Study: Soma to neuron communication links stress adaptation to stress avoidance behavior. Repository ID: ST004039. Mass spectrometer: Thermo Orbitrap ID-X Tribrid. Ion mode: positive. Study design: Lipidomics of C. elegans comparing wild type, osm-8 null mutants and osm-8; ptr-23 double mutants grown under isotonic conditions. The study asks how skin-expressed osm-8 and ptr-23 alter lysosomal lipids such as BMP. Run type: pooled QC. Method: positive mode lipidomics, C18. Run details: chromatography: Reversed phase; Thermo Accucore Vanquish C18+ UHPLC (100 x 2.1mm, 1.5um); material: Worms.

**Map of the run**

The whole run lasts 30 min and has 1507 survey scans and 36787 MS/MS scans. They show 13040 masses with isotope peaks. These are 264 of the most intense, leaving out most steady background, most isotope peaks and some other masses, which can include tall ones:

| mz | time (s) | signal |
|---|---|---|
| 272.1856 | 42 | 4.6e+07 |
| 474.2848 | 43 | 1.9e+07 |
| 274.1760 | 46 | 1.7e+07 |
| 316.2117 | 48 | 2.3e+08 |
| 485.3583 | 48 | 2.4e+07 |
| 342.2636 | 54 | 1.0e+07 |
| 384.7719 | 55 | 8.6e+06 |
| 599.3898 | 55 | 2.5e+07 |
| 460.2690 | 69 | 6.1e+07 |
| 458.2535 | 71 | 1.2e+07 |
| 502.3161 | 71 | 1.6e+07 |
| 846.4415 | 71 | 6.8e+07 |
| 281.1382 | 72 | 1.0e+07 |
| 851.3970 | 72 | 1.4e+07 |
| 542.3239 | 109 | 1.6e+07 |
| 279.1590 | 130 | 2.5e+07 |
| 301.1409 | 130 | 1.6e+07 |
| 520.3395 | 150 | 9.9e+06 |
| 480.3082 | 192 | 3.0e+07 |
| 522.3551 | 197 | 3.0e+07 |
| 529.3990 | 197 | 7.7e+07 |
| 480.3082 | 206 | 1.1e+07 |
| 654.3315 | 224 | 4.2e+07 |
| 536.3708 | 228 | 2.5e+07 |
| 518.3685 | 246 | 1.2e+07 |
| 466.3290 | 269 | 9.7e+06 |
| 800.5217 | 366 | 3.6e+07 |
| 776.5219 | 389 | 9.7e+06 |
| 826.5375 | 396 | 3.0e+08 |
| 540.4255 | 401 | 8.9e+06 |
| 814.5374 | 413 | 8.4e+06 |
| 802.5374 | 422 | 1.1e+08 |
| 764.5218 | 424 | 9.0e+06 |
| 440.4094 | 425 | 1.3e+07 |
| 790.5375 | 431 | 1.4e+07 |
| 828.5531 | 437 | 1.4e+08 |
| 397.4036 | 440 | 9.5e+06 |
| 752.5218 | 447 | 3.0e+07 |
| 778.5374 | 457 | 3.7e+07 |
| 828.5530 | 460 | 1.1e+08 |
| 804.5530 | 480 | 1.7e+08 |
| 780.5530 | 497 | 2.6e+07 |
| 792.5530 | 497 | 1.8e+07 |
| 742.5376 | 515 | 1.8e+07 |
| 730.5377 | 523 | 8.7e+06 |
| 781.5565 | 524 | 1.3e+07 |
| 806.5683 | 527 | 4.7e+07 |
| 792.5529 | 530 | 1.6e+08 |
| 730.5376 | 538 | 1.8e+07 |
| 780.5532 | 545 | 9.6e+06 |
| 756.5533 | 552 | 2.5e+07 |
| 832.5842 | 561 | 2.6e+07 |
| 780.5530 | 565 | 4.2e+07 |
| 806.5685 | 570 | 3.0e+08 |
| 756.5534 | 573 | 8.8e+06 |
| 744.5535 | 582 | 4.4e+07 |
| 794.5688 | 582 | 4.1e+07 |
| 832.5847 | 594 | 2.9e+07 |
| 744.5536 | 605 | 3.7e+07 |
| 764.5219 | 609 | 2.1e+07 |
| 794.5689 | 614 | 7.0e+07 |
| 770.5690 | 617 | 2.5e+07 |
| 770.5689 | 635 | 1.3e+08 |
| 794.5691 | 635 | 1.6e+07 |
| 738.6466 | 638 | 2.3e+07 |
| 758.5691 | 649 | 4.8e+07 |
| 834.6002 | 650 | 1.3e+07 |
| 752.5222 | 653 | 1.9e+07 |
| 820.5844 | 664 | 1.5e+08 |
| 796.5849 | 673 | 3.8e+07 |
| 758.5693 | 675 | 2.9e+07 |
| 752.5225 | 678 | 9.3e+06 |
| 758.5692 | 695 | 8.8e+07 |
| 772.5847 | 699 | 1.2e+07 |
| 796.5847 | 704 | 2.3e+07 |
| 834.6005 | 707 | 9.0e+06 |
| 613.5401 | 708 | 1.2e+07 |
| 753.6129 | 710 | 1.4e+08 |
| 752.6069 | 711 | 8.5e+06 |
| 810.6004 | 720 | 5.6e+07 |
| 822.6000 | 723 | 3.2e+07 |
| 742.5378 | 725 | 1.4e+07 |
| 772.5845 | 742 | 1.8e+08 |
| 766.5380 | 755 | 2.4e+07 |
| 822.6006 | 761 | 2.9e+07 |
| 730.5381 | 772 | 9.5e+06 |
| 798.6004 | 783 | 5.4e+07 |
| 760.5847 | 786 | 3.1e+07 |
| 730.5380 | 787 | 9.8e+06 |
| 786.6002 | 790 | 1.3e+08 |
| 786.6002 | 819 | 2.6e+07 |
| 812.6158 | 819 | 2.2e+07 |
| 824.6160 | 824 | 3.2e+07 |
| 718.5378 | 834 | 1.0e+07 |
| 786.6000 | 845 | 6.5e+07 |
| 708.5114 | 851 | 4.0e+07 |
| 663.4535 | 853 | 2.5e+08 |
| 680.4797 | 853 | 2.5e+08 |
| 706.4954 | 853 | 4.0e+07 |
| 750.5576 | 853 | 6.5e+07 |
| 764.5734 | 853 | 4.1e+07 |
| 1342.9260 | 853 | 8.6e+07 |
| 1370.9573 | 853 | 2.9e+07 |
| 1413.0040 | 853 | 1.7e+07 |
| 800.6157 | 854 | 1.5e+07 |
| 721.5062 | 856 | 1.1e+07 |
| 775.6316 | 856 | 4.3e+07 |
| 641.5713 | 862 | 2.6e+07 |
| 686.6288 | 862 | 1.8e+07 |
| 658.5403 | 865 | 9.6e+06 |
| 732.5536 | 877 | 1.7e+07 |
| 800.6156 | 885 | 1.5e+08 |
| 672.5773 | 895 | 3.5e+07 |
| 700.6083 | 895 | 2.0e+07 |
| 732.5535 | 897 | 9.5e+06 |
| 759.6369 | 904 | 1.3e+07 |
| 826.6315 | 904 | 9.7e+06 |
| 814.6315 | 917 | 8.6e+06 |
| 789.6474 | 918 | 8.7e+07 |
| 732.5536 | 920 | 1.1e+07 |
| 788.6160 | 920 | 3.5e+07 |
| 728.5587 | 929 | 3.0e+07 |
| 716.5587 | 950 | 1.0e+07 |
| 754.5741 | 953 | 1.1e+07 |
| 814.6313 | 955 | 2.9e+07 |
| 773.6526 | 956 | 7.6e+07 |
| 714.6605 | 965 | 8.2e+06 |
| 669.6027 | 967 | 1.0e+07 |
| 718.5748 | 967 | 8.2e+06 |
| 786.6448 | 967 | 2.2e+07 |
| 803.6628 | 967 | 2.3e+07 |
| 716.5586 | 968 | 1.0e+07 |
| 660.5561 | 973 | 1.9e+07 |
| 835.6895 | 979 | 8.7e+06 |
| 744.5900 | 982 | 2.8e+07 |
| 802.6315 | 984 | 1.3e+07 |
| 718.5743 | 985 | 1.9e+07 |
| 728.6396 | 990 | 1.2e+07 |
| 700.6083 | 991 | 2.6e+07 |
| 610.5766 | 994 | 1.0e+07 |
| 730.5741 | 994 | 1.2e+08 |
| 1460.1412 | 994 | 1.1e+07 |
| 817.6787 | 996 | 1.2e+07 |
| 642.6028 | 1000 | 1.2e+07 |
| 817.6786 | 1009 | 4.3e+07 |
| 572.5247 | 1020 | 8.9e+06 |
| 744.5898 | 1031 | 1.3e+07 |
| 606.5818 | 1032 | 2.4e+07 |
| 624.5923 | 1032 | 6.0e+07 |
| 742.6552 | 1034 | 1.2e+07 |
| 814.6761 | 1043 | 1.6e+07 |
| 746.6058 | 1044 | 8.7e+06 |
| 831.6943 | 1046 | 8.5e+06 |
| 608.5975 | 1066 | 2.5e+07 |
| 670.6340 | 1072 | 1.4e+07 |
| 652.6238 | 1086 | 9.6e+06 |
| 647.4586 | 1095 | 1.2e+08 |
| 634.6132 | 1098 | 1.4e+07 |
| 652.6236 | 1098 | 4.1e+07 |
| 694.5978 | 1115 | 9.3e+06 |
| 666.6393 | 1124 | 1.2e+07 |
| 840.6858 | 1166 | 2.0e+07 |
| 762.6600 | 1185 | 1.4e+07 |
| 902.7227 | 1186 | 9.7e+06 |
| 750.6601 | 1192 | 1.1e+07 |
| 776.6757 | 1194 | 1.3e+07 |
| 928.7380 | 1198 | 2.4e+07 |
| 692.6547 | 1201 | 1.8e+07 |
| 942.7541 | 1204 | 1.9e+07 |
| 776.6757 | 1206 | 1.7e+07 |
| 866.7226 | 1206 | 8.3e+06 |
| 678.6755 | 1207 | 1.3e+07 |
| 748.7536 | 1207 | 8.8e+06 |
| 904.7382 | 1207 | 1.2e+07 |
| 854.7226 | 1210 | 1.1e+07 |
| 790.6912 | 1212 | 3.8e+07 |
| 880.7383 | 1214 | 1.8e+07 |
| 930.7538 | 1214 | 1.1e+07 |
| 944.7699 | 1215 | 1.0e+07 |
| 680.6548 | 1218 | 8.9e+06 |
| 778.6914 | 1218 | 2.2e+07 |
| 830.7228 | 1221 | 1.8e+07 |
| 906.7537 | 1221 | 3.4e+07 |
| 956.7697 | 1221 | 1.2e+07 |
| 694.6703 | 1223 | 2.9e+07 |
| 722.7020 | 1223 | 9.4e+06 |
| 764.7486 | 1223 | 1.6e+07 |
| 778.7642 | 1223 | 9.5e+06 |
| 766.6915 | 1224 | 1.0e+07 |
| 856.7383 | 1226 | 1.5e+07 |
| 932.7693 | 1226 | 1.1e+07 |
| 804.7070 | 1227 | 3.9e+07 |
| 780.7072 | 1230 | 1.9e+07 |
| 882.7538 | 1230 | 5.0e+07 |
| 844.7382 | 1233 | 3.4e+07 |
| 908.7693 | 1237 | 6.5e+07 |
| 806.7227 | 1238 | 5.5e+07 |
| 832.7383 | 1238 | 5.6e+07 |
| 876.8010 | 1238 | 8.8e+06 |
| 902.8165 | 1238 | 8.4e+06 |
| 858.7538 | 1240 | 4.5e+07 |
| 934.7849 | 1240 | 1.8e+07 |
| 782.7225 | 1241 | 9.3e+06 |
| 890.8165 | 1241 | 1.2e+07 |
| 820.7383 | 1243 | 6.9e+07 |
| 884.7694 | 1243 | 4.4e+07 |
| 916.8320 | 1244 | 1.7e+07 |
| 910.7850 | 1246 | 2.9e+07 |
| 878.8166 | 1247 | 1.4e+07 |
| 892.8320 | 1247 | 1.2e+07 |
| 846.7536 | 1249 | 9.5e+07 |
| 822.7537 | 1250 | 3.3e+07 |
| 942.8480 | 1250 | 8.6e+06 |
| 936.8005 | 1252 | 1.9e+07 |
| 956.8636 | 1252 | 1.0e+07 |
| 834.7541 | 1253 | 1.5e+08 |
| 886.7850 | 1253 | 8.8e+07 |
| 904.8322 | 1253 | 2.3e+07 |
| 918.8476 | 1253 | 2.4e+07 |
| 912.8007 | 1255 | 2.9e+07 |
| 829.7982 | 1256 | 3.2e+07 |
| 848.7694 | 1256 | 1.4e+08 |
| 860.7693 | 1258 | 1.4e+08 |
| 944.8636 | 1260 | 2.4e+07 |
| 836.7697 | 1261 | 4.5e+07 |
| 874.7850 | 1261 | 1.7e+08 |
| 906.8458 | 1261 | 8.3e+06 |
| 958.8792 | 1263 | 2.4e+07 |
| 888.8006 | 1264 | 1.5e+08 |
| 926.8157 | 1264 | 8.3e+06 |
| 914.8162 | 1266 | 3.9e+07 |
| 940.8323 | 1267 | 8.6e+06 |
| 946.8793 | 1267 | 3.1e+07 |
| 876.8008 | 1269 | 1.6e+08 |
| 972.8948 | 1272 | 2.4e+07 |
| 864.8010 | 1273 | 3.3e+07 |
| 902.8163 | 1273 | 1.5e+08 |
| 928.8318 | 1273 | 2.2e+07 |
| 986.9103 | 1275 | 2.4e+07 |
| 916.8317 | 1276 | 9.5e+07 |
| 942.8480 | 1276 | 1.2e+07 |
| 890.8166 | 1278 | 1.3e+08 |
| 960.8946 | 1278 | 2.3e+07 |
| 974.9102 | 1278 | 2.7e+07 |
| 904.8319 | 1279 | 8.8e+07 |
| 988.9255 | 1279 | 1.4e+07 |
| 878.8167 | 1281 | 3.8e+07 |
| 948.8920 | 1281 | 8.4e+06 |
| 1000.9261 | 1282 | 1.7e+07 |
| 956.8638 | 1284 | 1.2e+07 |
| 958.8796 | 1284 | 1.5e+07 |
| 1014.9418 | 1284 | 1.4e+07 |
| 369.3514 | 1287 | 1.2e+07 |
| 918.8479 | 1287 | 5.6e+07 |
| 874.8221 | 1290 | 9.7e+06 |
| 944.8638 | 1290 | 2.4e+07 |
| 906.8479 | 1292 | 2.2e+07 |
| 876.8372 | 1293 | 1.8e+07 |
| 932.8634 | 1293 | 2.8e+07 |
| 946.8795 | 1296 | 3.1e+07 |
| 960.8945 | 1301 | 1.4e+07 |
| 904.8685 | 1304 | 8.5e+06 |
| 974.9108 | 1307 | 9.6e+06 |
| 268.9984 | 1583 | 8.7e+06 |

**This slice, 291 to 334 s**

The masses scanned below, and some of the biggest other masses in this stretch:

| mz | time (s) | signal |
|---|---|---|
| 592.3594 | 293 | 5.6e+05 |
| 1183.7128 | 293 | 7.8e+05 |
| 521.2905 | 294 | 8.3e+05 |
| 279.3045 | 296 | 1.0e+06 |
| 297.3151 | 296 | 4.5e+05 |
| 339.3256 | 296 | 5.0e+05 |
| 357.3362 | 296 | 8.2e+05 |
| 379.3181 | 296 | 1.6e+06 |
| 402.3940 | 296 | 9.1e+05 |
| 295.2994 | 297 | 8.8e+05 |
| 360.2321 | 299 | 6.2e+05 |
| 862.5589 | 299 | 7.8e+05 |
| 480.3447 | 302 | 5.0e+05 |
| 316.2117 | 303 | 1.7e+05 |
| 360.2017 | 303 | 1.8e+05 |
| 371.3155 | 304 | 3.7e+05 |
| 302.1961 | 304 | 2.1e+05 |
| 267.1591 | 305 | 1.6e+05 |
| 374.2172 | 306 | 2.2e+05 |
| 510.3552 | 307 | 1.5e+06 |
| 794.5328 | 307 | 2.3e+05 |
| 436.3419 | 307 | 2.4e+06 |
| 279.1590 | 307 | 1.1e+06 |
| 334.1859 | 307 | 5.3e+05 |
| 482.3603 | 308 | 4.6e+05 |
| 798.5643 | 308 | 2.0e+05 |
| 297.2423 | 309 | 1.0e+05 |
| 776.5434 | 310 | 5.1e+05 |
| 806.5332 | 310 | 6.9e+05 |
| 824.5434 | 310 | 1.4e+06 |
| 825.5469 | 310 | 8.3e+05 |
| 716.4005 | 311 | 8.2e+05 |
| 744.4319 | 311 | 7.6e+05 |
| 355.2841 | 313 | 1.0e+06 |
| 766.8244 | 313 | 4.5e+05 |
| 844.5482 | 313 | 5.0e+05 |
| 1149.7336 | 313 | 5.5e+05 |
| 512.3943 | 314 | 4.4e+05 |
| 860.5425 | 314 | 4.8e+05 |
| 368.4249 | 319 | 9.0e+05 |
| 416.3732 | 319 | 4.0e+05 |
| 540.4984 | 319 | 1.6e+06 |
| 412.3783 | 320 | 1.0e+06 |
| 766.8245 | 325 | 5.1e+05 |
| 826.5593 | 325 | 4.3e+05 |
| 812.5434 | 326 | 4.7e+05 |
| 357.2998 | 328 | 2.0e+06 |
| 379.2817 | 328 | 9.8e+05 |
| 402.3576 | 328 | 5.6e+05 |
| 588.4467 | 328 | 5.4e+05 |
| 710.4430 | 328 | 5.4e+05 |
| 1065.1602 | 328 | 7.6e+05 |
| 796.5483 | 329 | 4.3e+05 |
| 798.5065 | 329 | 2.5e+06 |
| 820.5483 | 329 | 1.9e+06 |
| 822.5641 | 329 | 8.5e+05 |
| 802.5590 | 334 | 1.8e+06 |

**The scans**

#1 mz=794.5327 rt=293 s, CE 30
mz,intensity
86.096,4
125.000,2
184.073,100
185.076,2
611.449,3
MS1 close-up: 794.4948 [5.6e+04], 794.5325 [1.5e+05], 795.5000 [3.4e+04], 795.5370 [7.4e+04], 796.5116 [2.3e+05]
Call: Likely the lipid PC 36:6;O (C44H76NO9P, [M+H]+).
Peak formulas, by exact mass:
  m/z 184.073 C5H15NO4P+
  m/z 86.096 C5H12N+

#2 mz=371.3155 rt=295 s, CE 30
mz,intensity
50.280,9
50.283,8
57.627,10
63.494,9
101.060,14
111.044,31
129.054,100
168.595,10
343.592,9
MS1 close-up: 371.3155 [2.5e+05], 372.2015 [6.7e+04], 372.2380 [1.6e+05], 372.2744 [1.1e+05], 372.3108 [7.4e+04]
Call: The ion is C22H43O4+.
Peak formulas, by exact mass:
  m/z 129.054 C6H9O3+
  m/z 111.044 C6H7O2+
  m/z 101.060 C5H9O2+

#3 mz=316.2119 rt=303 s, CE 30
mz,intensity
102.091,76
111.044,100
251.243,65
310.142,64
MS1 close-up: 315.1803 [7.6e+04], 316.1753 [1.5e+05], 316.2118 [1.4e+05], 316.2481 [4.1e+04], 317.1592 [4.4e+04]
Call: Tentative composition C16H30NO5+. The spectrum may be mixed.
Peak formulas, by exact mass:
  m/z 111.044 C6H7O2+
  m/z 102.091 C5H12NO+

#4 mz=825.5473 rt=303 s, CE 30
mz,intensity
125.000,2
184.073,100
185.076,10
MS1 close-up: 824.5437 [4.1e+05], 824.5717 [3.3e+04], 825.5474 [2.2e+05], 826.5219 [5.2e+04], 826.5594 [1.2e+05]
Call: The ion is C45H79NO10P+. The selected precursor is its M+1 isotope peak.

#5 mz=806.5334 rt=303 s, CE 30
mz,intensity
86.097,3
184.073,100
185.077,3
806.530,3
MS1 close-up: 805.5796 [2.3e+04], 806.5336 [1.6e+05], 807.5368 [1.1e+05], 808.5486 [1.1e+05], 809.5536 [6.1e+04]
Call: Tentative composition C45H77NO9P+.
Peak formulas, by exact mass:
  m/z 806.530 C45H77NO9P+ precursor
  m/z 184.073 C5H15NO4P+

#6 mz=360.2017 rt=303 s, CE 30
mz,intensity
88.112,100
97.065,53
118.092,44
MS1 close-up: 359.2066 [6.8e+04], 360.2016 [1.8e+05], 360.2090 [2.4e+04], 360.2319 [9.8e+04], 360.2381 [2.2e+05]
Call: Tentative composition C17H30NO7+. This scan alone may not settle the call. The spectrum may be mixed.
Peak formulas, by exact mass:
  m/z 97.065 C6H9O+
  m/z 88.112 C5H14N+

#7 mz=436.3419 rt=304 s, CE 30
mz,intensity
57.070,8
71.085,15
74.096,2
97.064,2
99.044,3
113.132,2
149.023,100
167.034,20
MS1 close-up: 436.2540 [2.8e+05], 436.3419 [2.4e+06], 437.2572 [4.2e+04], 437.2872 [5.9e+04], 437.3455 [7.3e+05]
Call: C26H46NO4+; most likely C26H42O4 as [M+NH4]+. No structure assigned.
Peak formulas, by exact mass:
  m/z 167.034 C8H7O4+
  m/z 149.023 C8H5O3+
  m/z 71.085 C5H11+
  m/z 57.070 C4H9+

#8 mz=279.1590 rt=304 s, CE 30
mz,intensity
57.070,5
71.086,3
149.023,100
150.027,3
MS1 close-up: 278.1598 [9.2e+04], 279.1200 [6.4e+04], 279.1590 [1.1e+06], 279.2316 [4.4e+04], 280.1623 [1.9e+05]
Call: Tentatively Dibutyl phthalate, CCCCOC(=O)c1ccccc1C(=O)OCCCC or a related isomer (C16H22O4, [M+H]+).
Peak formulas, by exact mass:
  m/z 149.023 C8H5O3+
  m/z 57.070 C4H9+

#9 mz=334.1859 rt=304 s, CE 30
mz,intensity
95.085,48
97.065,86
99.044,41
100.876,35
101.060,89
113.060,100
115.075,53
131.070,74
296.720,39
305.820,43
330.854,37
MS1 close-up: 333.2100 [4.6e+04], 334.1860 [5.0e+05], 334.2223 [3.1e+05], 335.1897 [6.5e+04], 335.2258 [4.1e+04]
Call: C15H28NO7+; most likely C15H24O7 as [M+NH4]+. No structure assigned.
Peak formulas, by exact mass:
  m/z 131.070 C6H11O3+
  m/z 115.075 C6H11O2+
  m/z 113.060 C6H9O2+
  m/z 101.060 C5H9O2+
  m/z 99.044 C5H7O2+
  m/z 97.065 C6H9O+
  m/z 95.085 C7H11+

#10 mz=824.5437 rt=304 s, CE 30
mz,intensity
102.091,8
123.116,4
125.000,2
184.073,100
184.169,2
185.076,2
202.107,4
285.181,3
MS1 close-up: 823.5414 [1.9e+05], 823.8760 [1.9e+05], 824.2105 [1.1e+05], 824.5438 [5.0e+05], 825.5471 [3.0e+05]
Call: The ion is C45H79NO10P+.
Peak formulas, by exact mass:
  m/z 202.107 C9H16NO4+
  m/z 184.073 C5H15NO4P+
  m/z 123.116 C9H15+
  m/z 102.091 C5H12NO+

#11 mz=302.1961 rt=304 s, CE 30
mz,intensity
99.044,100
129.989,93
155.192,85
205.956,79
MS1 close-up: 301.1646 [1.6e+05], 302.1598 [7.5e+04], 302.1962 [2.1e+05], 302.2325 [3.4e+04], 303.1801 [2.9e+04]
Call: Tentative composition C15H28NO5+.
Peak formulas, by exact mass:
  m/z 129.989 C4H2O5+•
  m/z 99.044 C5H7O2+

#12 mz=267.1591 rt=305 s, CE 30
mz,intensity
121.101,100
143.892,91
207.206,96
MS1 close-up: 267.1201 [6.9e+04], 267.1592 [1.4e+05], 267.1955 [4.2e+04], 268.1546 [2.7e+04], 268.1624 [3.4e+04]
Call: Tentative composition C15H23O4+. The spectrum may be mixed.

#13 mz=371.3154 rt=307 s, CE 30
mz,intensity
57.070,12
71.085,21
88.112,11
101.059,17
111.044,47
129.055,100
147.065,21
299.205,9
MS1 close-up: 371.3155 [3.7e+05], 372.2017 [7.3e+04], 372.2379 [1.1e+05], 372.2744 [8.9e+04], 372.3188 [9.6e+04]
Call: Di(2-ethylhexyl) adipate, C22H42O4, [M+H]+, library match (level 2). SMILES CCCCC(CC)COC(=O)CCCCC(=O)OCC(CC)CCCC.
Peak formulas, by exact mass:
  m/z 147.065 C6H11O4+
  m/z 129.055 C6H9O3+
  m/z 111.044 C6H7O2+
  m/z 101.059 C5H9O2+
  m/z 71.085 C5H11+
  m/z 57.070 C4H9+

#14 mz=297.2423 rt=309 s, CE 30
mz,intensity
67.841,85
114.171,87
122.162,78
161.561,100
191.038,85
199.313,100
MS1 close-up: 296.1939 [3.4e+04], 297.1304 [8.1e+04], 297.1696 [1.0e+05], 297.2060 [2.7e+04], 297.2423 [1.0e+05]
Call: The ion is C18H33O3+. This scan alone may not settle the call. Some main peaks are unassigned, so the spectrum may be mixed. The spectrum may be mixed.

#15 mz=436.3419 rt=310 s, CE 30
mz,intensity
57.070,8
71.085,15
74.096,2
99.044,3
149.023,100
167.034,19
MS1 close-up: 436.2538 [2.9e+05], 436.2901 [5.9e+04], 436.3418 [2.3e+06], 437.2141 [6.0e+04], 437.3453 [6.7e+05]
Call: C26H46NO4+; most likely C26H42O4 as [M+NH4]+. No structure assigned. Class: Benzene and substituted derivatives.
Peak formulas, by exact mass:
  m/z 167.034 C8H7O4+
  m/z 149.023 C8H5O3+
  m/z 71.085 C5H11+
  m/z 57.070 C4H9+

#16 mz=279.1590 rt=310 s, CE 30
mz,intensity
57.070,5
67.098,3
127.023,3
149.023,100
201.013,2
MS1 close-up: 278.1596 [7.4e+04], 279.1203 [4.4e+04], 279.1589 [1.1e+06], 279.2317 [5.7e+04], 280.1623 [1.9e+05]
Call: C16H23O4+; most likely C16H22O4 as [M+H]+. No structure assigned.
Possible structures for C16H22O4 [M+H]+ (probability):
  Dibutyl phthalate, CCCCOC(=O)c1ccccc1C(=O)OCCCC: 0.28
  Diisobutyl phthalate, CC(C)COC(=O)c1ccccc1C(=O)OCC(C)C: 0.15
  Octyl hydrogen phthalate, CCCCCCCCOC(=O)c1ccccc1C(=O)O: 0.04
  other: 0.53
Peak formulas, by exact mass:
  m/z 149.023 C8H5O3+
  m/z 57.070 C4H9+

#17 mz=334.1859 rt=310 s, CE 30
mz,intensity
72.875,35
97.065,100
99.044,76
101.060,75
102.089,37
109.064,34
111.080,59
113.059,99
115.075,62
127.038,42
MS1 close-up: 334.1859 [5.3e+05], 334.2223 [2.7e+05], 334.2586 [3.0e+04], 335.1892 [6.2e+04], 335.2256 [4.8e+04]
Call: C15H28NO7+; most likely C15H24O7 as [M+NH4]+. No structure assigned.
Peak formulas, by exact mass:
  m/z 127.038 C6H7O3+
  m/z 115.075 C6H11O2+
  m/z 113.059 C6H9O2+
  m/z 111.080 C7H11O+
  m/z 109.064 C7H9O+
  m/z 101.060 C5H9O2+
  m/z 99.044 C5H7O2+
  m/z 97.065 C6H9O+

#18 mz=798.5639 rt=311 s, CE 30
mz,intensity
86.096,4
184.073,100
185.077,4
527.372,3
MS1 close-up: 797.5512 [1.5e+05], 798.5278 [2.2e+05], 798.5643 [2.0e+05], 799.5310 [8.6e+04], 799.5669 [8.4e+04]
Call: [M+H]+ of PC 36:4;O, C44H80NO9P.
Peak formulas, by exact mass:
  m/z 184.073 C5H15NO4P+
  m/z 86.096 C5H12N+

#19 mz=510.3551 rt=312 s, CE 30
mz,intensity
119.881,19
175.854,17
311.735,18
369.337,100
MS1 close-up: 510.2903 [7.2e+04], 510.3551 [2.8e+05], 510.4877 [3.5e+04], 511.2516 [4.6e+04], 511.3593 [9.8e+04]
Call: The ion is C25H53NO7P+.
Peak formulas, by exact mass:
  m/z 369.337 C23H45O3+

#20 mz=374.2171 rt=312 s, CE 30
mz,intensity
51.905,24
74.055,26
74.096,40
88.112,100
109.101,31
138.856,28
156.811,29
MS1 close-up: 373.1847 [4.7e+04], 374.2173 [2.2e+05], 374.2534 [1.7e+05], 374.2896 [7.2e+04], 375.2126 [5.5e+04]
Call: Tentative composition C18H32NO7+. This scan alone may not settle the call. The spectrum may be mixed.
Peak formulas, by exact mass:
  m/z 109.101 C8H13+
  m/z 88.112 C5H14N+
  m/z 74.096 C4H12N+

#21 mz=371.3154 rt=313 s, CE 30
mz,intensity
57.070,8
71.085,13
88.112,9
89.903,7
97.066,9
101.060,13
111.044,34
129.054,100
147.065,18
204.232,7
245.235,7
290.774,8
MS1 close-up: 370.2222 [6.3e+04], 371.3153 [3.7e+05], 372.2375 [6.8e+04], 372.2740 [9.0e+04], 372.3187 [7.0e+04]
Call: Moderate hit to Di(2-ethylhexyl) adipate, CCCCC(CC)COC(=O)CCCCC(=O)OCC(CC)CCCC; C22H42O4 as [M+H]+. The formula is firmer than the structure.
Peak formulas, by exact mass:
  m/z 147.065 C6H11O4+
  m/z 129.054 C6H9O3+
  m/z 111.044 C6H7O2+
  m/z 101.060 C5H9O2+
  m/z 71.085 C5H11+
  m/z 57.070 C4H9+

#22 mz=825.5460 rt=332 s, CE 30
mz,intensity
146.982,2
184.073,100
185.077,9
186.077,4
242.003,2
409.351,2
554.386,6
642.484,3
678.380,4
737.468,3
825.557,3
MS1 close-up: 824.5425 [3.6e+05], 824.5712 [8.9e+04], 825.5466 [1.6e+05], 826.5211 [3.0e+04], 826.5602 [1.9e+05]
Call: The ion is C45H79NO10P+. The selected precursor is its M+1 isotope peak.

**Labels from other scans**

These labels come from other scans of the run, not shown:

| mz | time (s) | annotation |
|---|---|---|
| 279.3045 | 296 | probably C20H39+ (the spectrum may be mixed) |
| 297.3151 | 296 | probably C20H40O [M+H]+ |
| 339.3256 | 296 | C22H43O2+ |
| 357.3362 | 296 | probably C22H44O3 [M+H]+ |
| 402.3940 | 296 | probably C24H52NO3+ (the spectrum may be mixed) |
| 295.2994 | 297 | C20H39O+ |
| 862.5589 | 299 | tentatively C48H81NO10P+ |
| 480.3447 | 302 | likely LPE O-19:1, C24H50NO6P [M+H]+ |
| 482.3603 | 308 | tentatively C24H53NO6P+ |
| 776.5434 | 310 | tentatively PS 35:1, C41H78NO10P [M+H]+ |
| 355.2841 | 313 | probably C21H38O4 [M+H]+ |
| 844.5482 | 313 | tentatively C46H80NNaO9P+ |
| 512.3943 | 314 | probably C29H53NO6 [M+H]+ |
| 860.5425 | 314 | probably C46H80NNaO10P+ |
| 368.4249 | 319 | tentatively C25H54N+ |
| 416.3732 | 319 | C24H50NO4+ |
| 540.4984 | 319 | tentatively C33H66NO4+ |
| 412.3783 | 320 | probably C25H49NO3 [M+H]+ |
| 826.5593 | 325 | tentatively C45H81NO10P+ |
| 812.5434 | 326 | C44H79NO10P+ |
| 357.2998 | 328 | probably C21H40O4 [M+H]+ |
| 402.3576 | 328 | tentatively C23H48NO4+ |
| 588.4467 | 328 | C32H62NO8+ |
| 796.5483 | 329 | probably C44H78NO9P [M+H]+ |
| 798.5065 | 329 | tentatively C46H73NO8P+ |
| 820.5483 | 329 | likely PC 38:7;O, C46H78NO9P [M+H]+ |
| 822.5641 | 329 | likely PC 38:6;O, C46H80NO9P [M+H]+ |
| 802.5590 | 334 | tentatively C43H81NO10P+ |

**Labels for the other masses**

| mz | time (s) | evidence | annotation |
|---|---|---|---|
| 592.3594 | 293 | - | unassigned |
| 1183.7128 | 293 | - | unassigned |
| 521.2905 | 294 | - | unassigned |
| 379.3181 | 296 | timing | probably [M+Na]+ of the molecule that gives 357.3362 (C22H44O3) |
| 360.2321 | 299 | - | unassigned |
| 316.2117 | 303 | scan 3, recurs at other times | tentatively C16H30NO5+ (the spectrum may be mixed) (perhaps background, or a peak's tail) |
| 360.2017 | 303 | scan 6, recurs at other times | tentatively C17H30NO7+ (the spectrum may be mixed) (perhaps background, or a peak's tail) |
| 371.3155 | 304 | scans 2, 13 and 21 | putatively Di(2-ethylhexyl) adipate, C22H42O4 [M+H]+, usually a lab contaminant |
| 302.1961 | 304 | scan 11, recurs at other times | tentatively C15H28NO5+ (perhaps background, or a peak's tail) |
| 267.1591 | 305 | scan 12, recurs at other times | tentatively C15H23O4+ (the spectrum may be mixed) (perhaps background, or a peak's tail) |
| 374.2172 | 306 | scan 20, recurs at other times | tentatively C18H32NO7+ (the spectrum may be mixed) (perhaps background, or a peak's tail) |
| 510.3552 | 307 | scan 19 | C25H53NO7P+ |
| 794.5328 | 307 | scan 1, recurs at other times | likely PC 36:6;O, C44H76NO9P [M+H]+ (perhaps background, or a peak's tail) |
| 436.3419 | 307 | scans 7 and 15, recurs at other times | probably C26H42O4 [M+NH4]+ (perhaps background, or a peak's tail) |
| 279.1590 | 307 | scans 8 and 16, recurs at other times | tentatively Dibutyl phthalate or an isomer, C16H22O4 [M+H]+, usually a lab contaminant (perhaps background, or a peak's tail) |
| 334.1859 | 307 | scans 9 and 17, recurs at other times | probably C15H24O7 [M+NH4]+ (perhaps background, or a peak's tail) |
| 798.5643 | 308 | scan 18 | PC 36:4;O, C44H80NO9P [M+H]+ |
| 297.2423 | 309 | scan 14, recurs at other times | probably C18H33O3+ (the spectrum may be mixed) (perhaps background, or a peak's tail) |
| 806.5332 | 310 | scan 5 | tentatively C45H77NO9P+ |
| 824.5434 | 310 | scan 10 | C45H79NO10P+ |
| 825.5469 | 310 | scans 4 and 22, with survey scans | probably an isotope peak of 824.5434 |
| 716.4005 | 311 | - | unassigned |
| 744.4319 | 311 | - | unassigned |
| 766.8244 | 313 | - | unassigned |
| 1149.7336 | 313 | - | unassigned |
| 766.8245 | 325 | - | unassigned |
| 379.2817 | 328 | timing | probably [M+Na]+ of the molecule that gives 357.2998 (C21H40O4) |
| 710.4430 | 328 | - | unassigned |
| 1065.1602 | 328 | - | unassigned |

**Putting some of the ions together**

- At 296 s, 2 masses probably come from one molecule, C22H44O3: 357.3362 [M+H]+ and 379.3181 [M+Na]+.
- At 328 s, 2 masses probably come from one molecule, C21H40O4: 357.2998 [M+H]+ and 379.2817 [M+Na]+.